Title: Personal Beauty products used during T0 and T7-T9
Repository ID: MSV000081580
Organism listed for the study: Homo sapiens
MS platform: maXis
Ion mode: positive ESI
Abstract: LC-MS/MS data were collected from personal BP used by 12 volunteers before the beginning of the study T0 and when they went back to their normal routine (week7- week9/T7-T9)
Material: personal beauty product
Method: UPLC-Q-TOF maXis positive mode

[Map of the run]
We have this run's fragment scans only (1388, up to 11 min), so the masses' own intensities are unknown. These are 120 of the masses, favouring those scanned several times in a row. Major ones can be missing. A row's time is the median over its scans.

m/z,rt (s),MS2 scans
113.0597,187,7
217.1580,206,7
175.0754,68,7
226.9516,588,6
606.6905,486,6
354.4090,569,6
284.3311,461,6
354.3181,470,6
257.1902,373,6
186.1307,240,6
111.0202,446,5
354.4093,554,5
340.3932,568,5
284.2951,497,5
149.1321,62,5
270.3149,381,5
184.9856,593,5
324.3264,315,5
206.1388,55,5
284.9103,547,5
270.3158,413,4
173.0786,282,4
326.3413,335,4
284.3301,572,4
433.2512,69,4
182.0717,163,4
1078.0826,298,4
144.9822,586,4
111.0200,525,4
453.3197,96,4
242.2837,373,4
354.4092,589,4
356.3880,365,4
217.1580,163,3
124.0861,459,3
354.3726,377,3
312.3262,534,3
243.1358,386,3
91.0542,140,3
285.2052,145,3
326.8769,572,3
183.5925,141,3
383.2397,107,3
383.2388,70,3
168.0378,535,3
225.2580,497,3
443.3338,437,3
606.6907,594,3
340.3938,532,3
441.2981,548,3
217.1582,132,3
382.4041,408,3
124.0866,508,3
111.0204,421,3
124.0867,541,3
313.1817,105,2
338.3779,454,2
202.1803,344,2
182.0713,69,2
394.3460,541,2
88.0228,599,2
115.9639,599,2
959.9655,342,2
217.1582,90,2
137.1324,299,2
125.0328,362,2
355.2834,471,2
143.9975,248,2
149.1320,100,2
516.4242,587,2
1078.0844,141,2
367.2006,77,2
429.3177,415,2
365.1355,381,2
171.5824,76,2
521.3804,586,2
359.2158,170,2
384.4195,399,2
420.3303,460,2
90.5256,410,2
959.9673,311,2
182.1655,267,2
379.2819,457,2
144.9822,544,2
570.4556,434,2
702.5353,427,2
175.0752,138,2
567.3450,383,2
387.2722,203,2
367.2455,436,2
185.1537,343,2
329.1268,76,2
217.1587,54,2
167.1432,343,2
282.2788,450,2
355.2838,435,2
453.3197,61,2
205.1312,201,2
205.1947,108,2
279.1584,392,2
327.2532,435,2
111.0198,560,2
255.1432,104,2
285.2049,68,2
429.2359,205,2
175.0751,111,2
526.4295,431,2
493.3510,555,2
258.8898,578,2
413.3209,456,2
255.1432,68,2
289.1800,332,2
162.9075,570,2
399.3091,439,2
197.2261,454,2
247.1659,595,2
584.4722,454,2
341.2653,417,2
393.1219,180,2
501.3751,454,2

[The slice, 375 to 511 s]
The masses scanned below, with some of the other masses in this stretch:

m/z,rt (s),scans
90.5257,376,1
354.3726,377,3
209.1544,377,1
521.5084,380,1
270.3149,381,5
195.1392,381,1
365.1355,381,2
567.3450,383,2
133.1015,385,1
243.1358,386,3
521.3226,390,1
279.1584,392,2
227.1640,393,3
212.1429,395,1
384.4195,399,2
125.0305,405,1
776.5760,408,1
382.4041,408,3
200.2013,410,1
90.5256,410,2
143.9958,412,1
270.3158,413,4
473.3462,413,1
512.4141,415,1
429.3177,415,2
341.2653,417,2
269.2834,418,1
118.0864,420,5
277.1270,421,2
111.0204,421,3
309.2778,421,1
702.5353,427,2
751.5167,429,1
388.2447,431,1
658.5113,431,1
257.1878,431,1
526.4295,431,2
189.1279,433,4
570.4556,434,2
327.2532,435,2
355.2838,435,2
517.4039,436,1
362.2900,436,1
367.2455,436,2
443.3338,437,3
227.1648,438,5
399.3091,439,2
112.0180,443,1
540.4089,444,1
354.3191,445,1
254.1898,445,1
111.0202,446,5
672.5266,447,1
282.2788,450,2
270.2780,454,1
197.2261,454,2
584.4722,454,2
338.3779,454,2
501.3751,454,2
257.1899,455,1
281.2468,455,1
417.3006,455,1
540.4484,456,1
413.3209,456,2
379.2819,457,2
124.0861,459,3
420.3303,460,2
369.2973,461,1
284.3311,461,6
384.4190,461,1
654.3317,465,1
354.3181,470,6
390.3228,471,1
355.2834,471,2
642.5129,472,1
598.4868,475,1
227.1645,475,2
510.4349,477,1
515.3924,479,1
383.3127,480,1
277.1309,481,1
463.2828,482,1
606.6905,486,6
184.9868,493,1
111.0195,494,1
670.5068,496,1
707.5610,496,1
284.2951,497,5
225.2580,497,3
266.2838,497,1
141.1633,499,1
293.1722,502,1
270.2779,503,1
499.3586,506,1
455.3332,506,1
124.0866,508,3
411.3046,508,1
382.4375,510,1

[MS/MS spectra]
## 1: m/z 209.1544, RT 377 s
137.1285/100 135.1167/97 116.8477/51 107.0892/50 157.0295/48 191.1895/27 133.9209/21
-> Ion formula probably C13H21O2+. Another ion of the same compound would help confirm this. Some main peaks are unassigned, so the spectrum may be mixed.

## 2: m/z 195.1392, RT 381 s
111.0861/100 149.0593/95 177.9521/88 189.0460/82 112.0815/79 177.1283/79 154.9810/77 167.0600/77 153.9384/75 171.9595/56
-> Ion formula probably C12H19O2+. A better scan would help confirm this. Some main peaks are unassigned, so the spectrum may be mixed.

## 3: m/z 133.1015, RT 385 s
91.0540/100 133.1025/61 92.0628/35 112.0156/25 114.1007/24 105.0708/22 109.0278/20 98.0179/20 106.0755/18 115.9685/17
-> Composition C10H13+; not identified further. Confidence 0.95.
Peak formulas, by exact mass: 133.1025 C10H13+ precursor; 105.0708 C8H9+ loss of C2H4; 91.0540 C7H7+ loss of C3H6

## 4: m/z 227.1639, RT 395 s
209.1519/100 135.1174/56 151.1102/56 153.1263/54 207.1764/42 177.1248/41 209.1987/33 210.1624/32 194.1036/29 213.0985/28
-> Composition C13H23O3+; not identified further. Confidence 0.99.
Peak formulas, by exact mass: 209.1519 C13H21O2+ loss of H2O; 153.1263 C10H17O+ loss of C3H6O2; 151.1102 C10H15O+ loss of C3H8O2; 135.1174 C10H15+ loss of C3H8O3
Candidates for C13H22O3 [M+H]+, with the chance of each: 24% Methyl dihydrojasmonate, CCCCCC1C(=O)CCC1CC(=O)OC; 5% CCCCC1OC2CC(CC(=O)OC)C1C2; 4% COC(=O)CC12CCC(C)(C(O)C1)C2(C)C; 67% something else

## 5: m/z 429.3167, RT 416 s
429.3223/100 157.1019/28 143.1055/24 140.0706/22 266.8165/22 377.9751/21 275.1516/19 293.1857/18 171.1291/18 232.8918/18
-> Ion formula probably C22H46NaO6+. Another ion of the same compound would help confirm this. Some main peaks are unassigned, so the spectrum may be mixed.

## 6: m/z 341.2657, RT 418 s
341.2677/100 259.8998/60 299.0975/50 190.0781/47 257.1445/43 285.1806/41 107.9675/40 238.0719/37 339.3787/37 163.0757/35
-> Ion formula probably C18H38NaO4+. Another ion of the same compound would help confirm this. Some main peaks are unassigned, so the spectrum may be mixed.

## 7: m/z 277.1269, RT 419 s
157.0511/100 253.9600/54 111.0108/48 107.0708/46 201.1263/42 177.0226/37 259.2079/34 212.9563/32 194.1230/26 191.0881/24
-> Ion formula probably C12H21O7+. A better scan would help confirm this. Some main peaks are unassigned, so the spectrum may be mixed.

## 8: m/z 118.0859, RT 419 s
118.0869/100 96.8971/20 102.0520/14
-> Ion formula probably C5H12NO2+. A better scan would help confirm this.

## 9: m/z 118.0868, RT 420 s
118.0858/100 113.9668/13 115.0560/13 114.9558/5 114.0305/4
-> Ion formula probably C5H12NO2+. A better scan would help confirm this.

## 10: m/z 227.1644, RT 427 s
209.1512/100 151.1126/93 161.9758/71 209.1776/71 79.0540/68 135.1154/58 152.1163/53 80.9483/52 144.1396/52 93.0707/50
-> Ion C13H23O3+, likely [M+H]+ of C13H22O3; structure open. Some main peaks are unassigned, so the spectrum may be mixed.

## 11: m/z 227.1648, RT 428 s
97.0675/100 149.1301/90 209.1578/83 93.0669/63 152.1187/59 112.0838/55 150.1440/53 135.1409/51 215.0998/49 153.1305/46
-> Composition C13H23O3+; not identified further. Some main peaks are unassigned, so the spectrum may be mixed.

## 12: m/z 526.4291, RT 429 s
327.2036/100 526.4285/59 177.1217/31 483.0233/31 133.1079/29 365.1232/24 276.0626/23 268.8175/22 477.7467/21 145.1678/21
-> Ion formula probably C27H60NO8+. A better scan would help confirm this.

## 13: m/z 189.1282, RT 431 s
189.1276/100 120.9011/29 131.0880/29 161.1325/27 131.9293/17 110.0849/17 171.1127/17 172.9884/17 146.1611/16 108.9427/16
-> Composition C13H17O+; not identified further. A better scan would help confirm this. Some main peaks are unassigned, so the spectrum may be mixed.

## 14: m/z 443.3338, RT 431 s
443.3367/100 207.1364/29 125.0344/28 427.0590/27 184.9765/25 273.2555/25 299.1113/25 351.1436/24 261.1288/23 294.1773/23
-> Ion formula probably C23H48NaO6+. Another ion of the same compound would help confirm this. Some main peaks are unassigned, so the spectrum may be mixed.

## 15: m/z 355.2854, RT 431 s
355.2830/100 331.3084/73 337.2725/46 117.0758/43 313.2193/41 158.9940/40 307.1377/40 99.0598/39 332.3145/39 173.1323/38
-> Composition C21H39O4+; not identified further. A better scan would help confirm this. Some main peaks are unassigned, so the spectrum may be mixed.

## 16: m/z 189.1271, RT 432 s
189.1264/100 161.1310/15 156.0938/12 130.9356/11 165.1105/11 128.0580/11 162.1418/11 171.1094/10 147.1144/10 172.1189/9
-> Composition C13H17O+; not identified further. A better scan would help confirm this.

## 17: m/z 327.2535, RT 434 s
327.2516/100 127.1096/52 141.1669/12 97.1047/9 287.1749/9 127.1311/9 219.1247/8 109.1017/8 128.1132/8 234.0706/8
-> Composition C19H35O4+; not identified further. A better scan would help confirm this.

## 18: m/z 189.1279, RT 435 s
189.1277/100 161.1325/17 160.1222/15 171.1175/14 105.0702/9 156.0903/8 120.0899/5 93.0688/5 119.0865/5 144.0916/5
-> Composition C13H17O+; not identified further.

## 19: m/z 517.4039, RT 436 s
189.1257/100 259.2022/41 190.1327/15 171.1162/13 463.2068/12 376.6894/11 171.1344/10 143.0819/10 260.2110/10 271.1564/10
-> Formula candidates: C28H57N2O4S+, score 0.08.

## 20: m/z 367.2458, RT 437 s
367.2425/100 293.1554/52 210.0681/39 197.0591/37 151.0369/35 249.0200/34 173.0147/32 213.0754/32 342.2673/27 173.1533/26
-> Composition C19H36NaO5+; not identified further. Another ion of the same compound would help confirm this. Some main peaks are unassigned, so the spectrum may be mixed.

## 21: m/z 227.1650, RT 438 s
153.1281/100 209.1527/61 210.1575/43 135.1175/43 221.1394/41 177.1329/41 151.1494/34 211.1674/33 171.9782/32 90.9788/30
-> [M+H]+ of C13H22O3; a weak lead is Methyl dihydrojasmonate, CCCCCC1C(=O)CCC1CC(=O)OC or something close to it. Some main peaks are unassigned, so the spectrum may be mixed.

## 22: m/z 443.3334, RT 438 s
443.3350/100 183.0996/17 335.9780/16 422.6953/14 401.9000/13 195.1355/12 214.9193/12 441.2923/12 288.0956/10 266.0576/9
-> Ion formula probably C23H48NaO6+. Another ion of the same compound would help confirm this.

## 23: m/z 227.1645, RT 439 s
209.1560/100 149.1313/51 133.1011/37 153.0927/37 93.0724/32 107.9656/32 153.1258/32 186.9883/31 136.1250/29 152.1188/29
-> Ion C13H23O3+, likely [M+H]+ of C13H22O3; structure open. Some main peaks are unassigned, so the spectrum may be mixed.

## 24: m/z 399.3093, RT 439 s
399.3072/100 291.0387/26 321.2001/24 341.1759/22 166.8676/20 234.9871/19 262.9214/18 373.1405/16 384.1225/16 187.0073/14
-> Composition C21H44NaO5+; not identified further. Another ion of the same compound would help confirm this. Some main peaks are unassigned, so the spectrum may be mixed.

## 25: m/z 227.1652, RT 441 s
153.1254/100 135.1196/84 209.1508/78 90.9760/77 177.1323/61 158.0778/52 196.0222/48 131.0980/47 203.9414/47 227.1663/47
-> Ion formula probably C13H23O3+. Some main peaks are unassigned, so the spectrum may be mixed.

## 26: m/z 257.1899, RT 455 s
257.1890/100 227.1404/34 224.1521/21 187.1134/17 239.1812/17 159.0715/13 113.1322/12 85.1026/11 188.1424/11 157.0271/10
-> Ion formula probably C18H25O+.

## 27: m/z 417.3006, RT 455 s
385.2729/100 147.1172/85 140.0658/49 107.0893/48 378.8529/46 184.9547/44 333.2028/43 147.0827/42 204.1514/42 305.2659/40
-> Ion formula probably C26H41O4+. Some main peaks are unassigned, so the spectrum may be mixed.

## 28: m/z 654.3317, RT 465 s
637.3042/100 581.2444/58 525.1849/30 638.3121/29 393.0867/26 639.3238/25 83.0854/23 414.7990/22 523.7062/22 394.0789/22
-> Ion formula probably C33H54NO8P2+. The call may need more than this one scan.

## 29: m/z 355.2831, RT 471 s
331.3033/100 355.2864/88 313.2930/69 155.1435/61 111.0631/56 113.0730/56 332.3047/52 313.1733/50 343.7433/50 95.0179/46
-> Composition C21H39O4+; not identified further. A better scan would help confirm this. Some main peaks are unassigned, so the spectrum may be mixed.

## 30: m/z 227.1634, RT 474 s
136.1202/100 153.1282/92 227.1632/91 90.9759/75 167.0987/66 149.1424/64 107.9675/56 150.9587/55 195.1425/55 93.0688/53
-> Ion formula probably C13H23O3+. A better scan would help confirm this. Some main peaks are unassigned, so the spectrum may be mixed.

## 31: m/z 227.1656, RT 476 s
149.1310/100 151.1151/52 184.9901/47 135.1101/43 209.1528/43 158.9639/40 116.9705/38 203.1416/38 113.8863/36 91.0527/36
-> Ion formula probably C13H23O3+. A better scan would help confirm this. Some main peaks are unassigned, so the spectrum may be mixed.

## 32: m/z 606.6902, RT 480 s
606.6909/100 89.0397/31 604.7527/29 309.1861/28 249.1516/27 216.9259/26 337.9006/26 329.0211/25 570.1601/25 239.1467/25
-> Ion formula probably C42H88N+. Some main peaks are unassigned, so the spectrum may be mixed.

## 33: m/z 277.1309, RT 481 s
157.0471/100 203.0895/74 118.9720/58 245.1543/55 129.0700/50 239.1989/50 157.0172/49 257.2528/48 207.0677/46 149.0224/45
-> Ion formula probably C12H21O7+. A better scan would help confirm this. Some main peaks are unassigned, so the spectrum may be mixed.

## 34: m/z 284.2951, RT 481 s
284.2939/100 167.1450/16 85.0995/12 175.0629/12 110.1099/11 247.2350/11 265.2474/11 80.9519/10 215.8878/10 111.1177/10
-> Ion formula probably C18H38NO+.

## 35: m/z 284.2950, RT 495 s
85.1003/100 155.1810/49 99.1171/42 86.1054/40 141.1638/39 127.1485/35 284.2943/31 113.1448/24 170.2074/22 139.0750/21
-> Composition C18H38NO+; not identified further. Some main peaks are unassigned, so the spectrum may be mixed.

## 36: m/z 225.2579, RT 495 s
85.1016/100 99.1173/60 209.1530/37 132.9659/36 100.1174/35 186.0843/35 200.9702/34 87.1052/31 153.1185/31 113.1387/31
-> Ion formula probably C16H33+. Some main peaks are unassigned, so the spectrum may be mixed.

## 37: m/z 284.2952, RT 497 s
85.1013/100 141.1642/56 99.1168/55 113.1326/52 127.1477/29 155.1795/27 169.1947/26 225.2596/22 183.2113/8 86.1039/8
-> Composition C18H38NO+; not identified further. Confidence 0.99.
Peak formulas, by exact mass: 183.2113 C13H27+; 169.1947 C12H25+; 155.1795 C11H23+; 141.1642 C10H21+; 127.1477 C9H19+; 113.1326 C8H17+; 99.1168 C7H15+; 85.1013 C6H13+

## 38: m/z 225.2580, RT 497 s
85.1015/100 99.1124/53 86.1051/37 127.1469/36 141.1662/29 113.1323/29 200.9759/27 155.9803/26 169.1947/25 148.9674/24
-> Ion formula probably C16H33+. Some main peaks are unassigned, so the spectrum may be mixed.

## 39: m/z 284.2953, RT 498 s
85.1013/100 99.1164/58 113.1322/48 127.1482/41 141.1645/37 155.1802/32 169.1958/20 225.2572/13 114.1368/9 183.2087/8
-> Composition C18H38NO+; not identified further. Confidence 0.99.
Peak formulas, by exact mass: 225.2572 C16H33+ loss of C2H5NO; 169.1958 C12H25+; 155.1802 C11H23+; 141.1645 C10H21+; 127.1482 C9H19+; 113.1322 C8H17+; 99.1164 C7H15+; 85.1013 C6H13+

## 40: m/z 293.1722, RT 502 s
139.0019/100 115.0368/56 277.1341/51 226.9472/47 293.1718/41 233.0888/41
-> Ion formula probably C15H26NaO4+.

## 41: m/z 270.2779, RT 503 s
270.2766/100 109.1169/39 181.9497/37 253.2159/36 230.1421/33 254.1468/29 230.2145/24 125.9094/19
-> Ion formula probably C17H36NO+. A better scan would help confirm this. Some main peaks are unassigned, so the spectrum may be mixed.

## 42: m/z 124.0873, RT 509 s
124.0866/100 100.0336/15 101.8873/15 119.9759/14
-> Ion formula probably C6H10N3+. A better scan would help confirm this.

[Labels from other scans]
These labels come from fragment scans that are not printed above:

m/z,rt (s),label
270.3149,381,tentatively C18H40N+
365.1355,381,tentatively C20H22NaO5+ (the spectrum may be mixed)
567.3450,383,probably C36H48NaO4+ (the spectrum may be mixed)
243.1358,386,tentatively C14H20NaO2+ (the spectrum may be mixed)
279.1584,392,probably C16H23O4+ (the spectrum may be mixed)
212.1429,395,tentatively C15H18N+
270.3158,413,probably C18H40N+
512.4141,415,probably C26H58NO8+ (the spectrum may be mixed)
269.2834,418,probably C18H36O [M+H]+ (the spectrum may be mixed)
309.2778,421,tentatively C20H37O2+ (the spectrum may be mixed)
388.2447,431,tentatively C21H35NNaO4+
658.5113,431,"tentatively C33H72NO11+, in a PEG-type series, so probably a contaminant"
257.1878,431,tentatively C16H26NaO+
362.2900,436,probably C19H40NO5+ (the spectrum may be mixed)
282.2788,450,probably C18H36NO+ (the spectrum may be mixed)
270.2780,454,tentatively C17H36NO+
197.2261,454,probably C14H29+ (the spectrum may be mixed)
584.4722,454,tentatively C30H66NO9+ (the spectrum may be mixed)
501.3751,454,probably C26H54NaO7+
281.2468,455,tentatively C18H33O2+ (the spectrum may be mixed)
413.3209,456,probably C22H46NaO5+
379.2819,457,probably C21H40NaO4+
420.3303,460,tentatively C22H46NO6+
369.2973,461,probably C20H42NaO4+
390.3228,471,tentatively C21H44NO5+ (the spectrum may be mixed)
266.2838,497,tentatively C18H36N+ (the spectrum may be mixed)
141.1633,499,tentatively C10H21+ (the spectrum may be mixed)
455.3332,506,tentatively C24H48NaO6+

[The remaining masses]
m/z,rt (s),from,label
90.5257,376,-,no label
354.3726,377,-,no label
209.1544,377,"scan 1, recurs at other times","tentatively C13H21O2+ (the spectrum may be mixed) (perhaps background, or a peak's tail)"
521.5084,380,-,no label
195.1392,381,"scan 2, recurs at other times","tentatively C12H19O2+ (the spectrum may be mixed) (perhaps background, or a peak's tail)"
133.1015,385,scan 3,C10H13+
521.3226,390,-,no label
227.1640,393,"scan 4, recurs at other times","C13H23O3+ (perhaps background, or a peak's tail)"
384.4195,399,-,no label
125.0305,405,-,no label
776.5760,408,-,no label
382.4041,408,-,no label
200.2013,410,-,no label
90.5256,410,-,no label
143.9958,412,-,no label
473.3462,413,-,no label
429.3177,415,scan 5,tentatively C22H46NaO6+ (the spectrum may be mixed)
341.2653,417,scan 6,tentatively C18H38NaO4+ (the spectrum may be mixed)
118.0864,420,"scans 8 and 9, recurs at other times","tentatively C5H12NO2+ (perhaps background, or a peak's tail)"
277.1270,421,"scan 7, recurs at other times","tentatively C12H21O7+ (the spectrum may be mixed) (perhaps background, or a peak's tail)"
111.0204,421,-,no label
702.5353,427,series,"likely a PEG-type polymer or detergent, in a series with steps of C2H4O"
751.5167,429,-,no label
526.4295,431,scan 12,"tentatively C27H60NO8+, in a PEG-type series, so probably a contaminant"
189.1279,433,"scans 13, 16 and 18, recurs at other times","probably C13H17O+ (the spectrum may be mixed) (perhaps background, or a peak's tail)"
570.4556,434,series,"likely a PEG-type polymer or detergent, in a series with steps of C2H4O"
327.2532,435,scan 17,probably C19H35O4+
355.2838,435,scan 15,probably C21H39O4+ (the spectrum may be mixed)
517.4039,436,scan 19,no label
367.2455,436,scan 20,probably C19H36NaO5+ (the spectrum may be mixed)
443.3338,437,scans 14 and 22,tentatively C23H48NaO6+ (the spectrum may be mixed)
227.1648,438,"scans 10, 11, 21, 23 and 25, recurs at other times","tentatively Methyl dihydrojasmonate or an isomer, C13H22O3 [M+H]+ (the spectrum may be mixed) (perhaps background, or a peak's tail)"
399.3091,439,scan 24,probably C21H44NaO5+ (the spectrum may be mixed)
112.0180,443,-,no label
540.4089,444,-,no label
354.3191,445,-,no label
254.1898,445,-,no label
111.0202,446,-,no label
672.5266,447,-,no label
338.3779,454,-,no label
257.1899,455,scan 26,tentatively C18H25O+
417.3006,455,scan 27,tentatively C26H41O4+ (the spectrum may be mixed)
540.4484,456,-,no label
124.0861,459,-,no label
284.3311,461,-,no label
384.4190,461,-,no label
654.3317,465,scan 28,tentatively C33H54NO8P2+
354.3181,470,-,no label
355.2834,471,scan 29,probably C21H39O4+ (the spectrum may be mixed)
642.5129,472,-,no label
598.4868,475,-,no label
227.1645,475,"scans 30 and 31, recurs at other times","tentatively C13H23O3+ (the spectrum may be mixed) (perhaps background, or a peak's tail)"
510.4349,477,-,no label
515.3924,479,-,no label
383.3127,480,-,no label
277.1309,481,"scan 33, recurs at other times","tentatively C12H21O7+ (the spectrum may be mixed) (perhaps background, or a peak's tail)"
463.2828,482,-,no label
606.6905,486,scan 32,tentatively C42H88N+ (the spectrum may be mixed)
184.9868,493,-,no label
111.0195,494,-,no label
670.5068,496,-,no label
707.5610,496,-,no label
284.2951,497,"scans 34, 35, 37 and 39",tentatively C18H38NO+
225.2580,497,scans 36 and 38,tentatively C16H33+ (the spectrum may be mixed)
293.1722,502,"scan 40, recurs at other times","tentatively C15H26NaO4+ (perhaps background, or a peak's tail)"
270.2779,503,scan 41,tentatively C17H36NO+ (the spectrum may be mixed)
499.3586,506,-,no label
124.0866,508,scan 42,tentatively C6H10N3+
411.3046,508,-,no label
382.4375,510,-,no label